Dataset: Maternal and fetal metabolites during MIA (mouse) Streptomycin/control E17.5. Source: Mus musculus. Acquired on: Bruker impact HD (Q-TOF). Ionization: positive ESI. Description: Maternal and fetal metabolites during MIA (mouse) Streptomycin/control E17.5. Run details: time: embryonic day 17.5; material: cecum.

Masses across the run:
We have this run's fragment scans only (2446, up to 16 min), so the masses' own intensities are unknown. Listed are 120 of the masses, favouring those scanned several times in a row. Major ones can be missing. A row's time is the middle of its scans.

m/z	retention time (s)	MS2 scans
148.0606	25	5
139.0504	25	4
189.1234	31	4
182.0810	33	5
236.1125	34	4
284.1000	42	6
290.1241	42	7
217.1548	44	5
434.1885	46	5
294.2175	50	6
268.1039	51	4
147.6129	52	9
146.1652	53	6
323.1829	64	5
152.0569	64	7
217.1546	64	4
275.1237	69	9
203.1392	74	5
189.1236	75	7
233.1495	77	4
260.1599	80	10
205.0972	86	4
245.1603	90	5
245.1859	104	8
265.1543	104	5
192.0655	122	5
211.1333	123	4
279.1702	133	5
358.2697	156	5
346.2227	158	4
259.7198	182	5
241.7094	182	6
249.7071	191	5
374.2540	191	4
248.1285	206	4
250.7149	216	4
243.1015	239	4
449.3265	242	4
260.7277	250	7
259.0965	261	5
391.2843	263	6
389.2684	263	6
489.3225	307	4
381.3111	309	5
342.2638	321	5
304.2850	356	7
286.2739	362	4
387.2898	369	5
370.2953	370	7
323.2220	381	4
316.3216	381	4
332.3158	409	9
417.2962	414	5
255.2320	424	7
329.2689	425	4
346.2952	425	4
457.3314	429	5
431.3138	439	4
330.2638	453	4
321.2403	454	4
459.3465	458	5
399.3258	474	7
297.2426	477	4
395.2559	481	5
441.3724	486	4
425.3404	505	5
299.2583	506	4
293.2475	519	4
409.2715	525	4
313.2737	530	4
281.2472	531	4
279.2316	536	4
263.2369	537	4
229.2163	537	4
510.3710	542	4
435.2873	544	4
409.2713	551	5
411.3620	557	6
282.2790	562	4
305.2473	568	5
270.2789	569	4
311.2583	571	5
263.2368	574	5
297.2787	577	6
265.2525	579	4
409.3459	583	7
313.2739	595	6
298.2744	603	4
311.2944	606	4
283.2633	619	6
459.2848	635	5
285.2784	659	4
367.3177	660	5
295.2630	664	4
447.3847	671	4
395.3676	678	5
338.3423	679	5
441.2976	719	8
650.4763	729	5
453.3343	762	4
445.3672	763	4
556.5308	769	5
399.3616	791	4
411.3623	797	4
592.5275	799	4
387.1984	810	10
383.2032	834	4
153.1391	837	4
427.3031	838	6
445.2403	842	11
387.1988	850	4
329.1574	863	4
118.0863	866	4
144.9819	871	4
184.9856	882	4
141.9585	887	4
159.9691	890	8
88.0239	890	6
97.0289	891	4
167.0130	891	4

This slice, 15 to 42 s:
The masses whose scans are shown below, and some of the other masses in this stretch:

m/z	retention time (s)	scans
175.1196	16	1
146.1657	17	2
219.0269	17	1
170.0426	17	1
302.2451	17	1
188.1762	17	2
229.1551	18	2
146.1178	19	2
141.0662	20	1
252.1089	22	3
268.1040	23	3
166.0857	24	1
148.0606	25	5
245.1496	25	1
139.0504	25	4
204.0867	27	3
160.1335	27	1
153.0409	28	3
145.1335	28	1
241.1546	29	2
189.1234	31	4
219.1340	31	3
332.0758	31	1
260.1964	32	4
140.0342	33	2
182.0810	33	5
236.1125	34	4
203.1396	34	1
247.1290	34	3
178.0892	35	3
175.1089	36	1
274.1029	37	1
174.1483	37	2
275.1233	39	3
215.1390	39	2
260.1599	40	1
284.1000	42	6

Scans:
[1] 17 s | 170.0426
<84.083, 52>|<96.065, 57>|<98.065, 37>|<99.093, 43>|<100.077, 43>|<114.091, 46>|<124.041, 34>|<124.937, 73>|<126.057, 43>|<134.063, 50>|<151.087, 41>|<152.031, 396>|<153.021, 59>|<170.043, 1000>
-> Likely glutamic acid, NC(CCC(=O)O)C(=O)O (C5H9NO4, [M+Na]+).

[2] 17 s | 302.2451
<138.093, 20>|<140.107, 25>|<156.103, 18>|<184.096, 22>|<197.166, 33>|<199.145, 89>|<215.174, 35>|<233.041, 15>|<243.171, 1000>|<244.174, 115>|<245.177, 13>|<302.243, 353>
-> Ion formula probably C15H32N3O3+.
Fragment ions:
- m/z 199.145 C10H19N2O2+
- m/z 243.171 C12H23N2O3+ (C3H9N lost)
- m/z 302.243 precursor

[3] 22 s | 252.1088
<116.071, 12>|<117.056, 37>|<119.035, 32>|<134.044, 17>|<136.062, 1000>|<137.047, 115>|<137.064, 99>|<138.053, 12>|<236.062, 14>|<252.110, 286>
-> Tentatively Deoxyadenosine, Nc1ncnc2c1ncn2C1CC(O)C(CO)O1 (C10H13N5O3, [M+H]+).
Fragment ions:
- m/z 136.062 C5H6N5+
- m/z 137.047 C7H7NO2+•
- m/z 252.110 precursor
Ranked candidates for C10H13N5O3 [M+H]+:
- Deoxyadenosine, Nc1ncnc2c1ncn2C1CC(O)C(CO)O1: 60%
- 5'-deoxyadenosine, CC1OC(n2cnc3c(N)ncnc32)C(O)C1O: 4%
- cordycepin, Nc1ncnc2c1ncn2C1OC(CO)CC1O: 4%
- other: 32%

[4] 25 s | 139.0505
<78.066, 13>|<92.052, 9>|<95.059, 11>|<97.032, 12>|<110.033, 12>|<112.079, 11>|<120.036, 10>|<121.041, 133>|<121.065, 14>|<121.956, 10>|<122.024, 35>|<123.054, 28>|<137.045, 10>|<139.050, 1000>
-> Likely formula C6H6N2O2 ([M+H]+, ion C6H7N2O2+).
Fragment ions:
- m/z 121.041 C6H5N2O+ (H2O lost)
- m/z 122.024 C6H4NO2+ (NH3 lost)
Ranked candidates for C6H6N2O2 [M+H]+:
- Urocanic acid, O=C(O)C=Cc1cnc[nH]1: 29%
- 2-aminonicotinic acid, Nc1ncccc1C(=O)O: 5%
- 6-aminonicotinic acid, Nc1ccc(C(=O)O)cn1: 4%
- other: 62%

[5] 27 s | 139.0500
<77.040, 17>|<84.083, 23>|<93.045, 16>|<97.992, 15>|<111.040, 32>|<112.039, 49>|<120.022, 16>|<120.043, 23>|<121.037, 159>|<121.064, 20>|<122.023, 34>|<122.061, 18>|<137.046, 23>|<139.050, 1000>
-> Composition C6H7N2O2+; not identified further. This scan alone may not settle the call.

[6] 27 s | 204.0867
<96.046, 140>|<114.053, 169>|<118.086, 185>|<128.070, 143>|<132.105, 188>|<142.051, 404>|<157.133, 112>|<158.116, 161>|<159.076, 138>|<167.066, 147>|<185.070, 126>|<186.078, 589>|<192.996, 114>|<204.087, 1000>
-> Likely formula C8H13NO5 ([M+H]+, ion C8H14NO5+).

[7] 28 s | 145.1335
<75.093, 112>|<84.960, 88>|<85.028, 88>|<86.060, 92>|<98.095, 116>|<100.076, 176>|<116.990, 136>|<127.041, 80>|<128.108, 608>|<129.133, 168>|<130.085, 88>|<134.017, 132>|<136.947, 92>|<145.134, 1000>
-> Likely formula C7H16N2O ([M+H]+, ion C7H17N2O+).

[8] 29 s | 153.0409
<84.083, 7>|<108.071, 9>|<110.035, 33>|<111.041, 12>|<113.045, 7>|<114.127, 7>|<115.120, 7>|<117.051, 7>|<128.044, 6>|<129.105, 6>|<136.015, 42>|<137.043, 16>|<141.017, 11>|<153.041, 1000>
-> Likely formula C5H4N4O2 ([M+H]+, ion C5H5N4O2+).

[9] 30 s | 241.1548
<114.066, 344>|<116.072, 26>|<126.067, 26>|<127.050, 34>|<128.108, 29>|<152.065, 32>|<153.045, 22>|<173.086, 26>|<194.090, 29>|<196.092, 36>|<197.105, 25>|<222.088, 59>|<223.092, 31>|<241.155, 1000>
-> Ion formula probably C12H21N2O3+. This spectrum alone may not be enough to confirm it.

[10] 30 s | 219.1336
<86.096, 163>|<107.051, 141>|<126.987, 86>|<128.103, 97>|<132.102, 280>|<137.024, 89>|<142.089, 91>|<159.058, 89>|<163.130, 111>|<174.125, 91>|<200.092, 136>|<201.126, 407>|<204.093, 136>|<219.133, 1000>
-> Ion formula probably C9H19N2O4+.

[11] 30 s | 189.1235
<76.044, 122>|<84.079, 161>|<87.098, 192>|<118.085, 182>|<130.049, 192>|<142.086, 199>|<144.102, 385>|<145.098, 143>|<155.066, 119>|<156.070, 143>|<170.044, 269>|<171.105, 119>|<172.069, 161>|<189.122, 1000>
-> Likely formula C8H16N2O3 ([M+H]+, ion C8H17N2O3+).

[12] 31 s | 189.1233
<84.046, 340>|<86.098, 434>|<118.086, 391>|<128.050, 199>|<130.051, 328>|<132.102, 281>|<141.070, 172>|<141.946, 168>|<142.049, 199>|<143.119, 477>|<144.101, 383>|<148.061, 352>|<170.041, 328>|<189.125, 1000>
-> Likely formula C8H16N2O3 ([M+H]+, ion C8H17N2O3+).

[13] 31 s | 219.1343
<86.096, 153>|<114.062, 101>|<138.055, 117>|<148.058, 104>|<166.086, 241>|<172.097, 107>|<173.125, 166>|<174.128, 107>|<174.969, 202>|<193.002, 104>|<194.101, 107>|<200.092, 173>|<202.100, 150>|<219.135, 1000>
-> Ion formula probably C9H19N2O4+.

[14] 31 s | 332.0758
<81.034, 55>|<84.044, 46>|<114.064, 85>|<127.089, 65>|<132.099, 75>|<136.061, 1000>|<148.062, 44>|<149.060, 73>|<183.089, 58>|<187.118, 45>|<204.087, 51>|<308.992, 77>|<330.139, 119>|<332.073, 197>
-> [M+H]+ of C10H14N5O6P; a weak lead is Deoxyadenosine monophosphate, Nc1ncnc2c1ncn2C1CC(O)C(COP(=O)(O)O)O1 or something close to it.
Fragment ions:
- m/z 81.034 C5H5O+
- m/z 84.044 C4H6NO+
- m/z 148.062 C6H6N5+
- m/z 187.118 C7H15N4O2+
- m/z 332.073 precursor
Ranked candidates for C10H14N5O6P [M+H]+:
- Deoxyadenosine monophosphate, Nc1ncnc2c1ncn2C1CC(O)C(COP(=O)(O)O)O1: 35%
- Nc1ncnc2c1ncn2C1CC(OP(=O)(O)O)C(CO)O1: 6%
- other: 59%

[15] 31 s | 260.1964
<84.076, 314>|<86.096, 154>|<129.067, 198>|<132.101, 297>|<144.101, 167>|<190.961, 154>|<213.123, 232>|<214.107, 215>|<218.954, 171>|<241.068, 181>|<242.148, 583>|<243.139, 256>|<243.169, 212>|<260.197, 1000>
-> Low-mass fragments fit 86.096 C5H12N+. Formula: undetermined. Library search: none.

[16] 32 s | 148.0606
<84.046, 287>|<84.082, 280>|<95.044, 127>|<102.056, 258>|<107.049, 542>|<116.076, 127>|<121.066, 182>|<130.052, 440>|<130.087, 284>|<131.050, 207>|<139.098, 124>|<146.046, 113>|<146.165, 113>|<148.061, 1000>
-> Ion formula probably C5H10NO4+.

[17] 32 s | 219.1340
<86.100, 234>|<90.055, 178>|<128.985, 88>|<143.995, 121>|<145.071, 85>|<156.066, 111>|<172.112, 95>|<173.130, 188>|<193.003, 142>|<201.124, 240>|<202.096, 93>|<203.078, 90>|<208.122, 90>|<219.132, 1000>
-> Losses from the precursor: H2O to 201.124. Low-mass fragments fit 90.055 C3H8NO2+. Formula: undetermined. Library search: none.

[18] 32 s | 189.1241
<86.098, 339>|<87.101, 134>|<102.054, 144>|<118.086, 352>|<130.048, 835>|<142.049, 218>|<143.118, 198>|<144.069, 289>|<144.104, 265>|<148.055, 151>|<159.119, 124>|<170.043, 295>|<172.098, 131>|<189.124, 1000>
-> Composition C8H17N2O3+; not identified further. This scan alone may not settle the call. Much of the strong signal is not assigned to this ion.

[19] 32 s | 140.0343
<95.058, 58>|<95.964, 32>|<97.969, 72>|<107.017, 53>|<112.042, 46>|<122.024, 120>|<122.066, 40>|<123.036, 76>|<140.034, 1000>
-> Likely formula C6H5NO3 ([M+H]+, ion C6H6NO3+).

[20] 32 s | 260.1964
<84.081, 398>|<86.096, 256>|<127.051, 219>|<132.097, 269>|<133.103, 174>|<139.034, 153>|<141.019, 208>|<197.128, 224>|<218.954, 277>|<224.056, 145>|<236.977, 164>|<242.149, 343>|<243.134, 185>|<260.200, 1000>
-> Low-mass fragments fit 86.096 C5H12N+, 84.081 C5H10N+. Formula: undetermined. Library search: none.

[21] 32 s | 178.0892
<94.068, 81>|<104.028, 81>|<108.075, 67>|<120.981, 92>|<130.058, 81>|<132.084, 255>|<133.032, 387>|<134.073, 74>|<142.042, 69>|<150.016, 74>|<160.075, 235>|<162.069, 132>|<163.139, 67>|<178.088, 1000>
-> Likely formula C7H15NO2S ([M+H]+, ion C7H16NO2S+).

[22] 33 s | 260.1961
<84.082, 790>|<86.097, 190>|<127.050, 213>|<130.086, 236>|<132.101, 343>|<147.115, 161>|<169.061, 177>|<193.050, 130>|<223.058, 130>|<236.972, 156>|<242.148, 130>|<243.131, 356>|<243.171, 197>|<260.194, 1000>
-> Losses from the precursor: NH3 to 243.171. Low-mass fragments fit 130.086 C6H12NO2+, 86.097 C5H12N+. Formula: undetermined. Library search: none.

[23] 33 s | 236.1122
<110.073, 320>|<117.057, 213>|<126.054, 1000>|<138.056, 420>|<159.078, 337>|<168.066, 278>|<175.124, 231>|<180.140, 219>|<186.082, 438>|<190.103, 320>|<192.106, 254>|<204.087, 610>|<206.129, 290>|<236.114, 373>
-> Losses from the precursor: CH4O to 204.087. Formula: undetermined. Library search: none.

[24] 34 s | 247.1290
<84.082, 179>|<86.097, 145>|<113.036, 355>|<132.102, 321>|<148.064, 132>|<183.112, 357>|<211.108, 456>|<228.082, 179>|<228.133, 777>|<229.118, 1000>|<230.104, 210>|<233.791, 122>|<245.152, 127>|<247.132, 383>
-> Likely formula C10H18N2O5 ([M+H]+, ion C10H19N2O5+).

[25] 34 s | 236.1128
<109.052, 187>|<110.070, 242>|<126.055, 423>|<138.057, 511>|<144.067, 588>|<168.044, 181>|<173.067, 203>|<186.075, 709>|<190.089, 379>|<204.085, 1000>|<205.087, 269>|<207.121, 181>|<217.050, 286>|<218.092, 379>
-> Ion formula probably C9H18NO6+.

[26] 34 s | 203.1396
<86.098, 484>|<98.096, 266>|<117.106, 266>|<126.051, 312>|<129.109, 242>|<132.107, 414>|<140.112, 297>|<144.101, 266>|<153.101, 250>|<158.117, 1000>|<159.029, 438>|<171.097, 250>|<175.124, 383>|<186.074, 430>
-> Low-mass fragments fit 98.096 C6H12N+. Formula: undetermined. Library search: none.

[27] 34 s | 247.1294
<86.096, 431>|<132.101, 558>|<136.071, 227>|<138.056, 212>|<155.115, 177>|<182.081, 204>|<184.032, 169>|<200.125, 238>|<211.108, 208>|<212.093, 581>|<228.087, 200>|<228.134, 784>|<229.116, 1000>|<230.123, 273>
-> Composition C10H19N2O5+; not identified further. This scan alone may not settle the call.

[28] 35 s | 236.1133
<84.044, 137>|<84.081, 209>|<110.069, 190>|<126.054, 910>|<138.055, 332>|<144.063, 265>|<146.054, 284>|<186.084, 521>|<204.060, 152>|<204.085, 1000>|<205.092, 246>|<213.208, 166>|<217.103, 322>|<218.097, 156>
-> Low-mass fragments fit 84.081 C5H10N+, 84.044 C4H6NO+. Formula: undetermined. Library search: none.

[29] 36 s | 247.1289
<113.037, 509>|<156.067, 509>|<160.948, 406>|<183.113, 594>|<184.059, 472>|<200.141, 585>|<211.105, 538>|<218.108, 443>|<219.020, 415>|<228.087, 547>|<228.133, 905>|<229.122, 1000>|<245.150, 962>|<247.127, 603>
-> Composition C10H19N2O5+; not identified further. This scan alone may not settle the call.

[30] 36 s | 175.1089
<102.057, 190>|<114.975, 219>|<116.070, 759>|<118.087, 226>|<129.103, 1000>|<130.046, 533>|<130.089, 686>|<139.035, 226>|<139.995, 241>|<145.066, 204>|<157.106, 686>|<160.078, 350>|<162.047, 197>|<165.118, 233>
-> Losses from the precursor: CH3NO to 130.089, CH2O2 to 129.103. Formula: undetermined. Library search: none.

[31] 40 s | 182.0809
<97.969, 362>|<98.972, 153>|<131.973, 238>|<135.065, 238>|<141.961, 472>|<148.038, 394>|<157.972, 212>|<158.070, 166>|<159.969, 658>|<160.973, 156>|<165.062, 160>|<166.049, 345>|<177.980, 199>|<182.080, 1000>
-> Ion formula probably C9H12NO3+. Much of the strong signal is not assigned to this ion.

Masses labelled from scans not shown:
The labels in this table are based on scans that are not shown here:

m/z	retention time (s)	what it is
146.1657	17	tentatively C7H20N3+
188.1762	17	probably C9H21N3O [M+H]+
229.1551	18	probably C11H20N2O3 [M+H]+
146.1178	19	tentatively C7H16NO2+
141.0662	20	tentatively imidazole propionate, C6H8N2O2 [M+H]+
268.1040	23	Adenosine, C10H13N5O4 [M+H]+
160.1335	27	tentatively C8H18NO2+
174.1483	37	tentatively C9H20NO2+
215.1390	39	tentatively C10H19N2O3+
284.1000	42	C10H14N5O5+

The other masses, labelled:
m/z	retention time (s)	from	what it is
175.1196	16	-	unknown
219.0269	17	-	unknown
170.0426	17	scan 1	likely glutamic acid, C5H9NO4 [M+Na]+
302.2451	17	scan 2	tentatively C15H32N3O3+
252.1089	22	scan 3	tentatively Deoxyadenosine, C10H13N5O3 [M+H]+
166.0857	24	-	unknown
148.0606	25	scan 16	tentatively C5H10NO4+
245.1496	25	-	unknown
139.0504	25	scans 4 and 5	probably C6H6N2O2 [M+H]+
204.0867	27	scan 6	probably C8H13NO5 [M+H]+
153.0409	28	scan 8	probably C5H4N4O2 [M+H]+
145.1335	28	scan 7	probably C7H16N2O [M+H]+
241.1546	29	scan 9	tentatively C12H21N2O3+
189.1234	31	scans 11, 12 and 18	probably C8H16N2O3 [M+H]+
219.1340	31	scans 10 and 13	tentatively C9H19N2O4+
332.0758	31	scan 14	tentatively Deoxyadenosine monophosphate or an isomer, C10H14N5O6P [M+H]+
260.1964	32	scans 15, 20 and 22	unknown
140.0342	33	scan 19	probably C6H5NO3 [M+H]+
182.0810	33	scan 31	tentatively C9H12NO3+ (the spectrum may be mixed)
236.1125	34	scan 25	tentatively C9H18NO6+
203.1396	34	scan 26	unknown
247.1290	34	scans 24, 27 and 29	probably C10H18N2O5 [M+H]+
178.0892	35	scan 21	probably C7H15NO2S [M+H]+
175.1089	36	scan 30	unknown
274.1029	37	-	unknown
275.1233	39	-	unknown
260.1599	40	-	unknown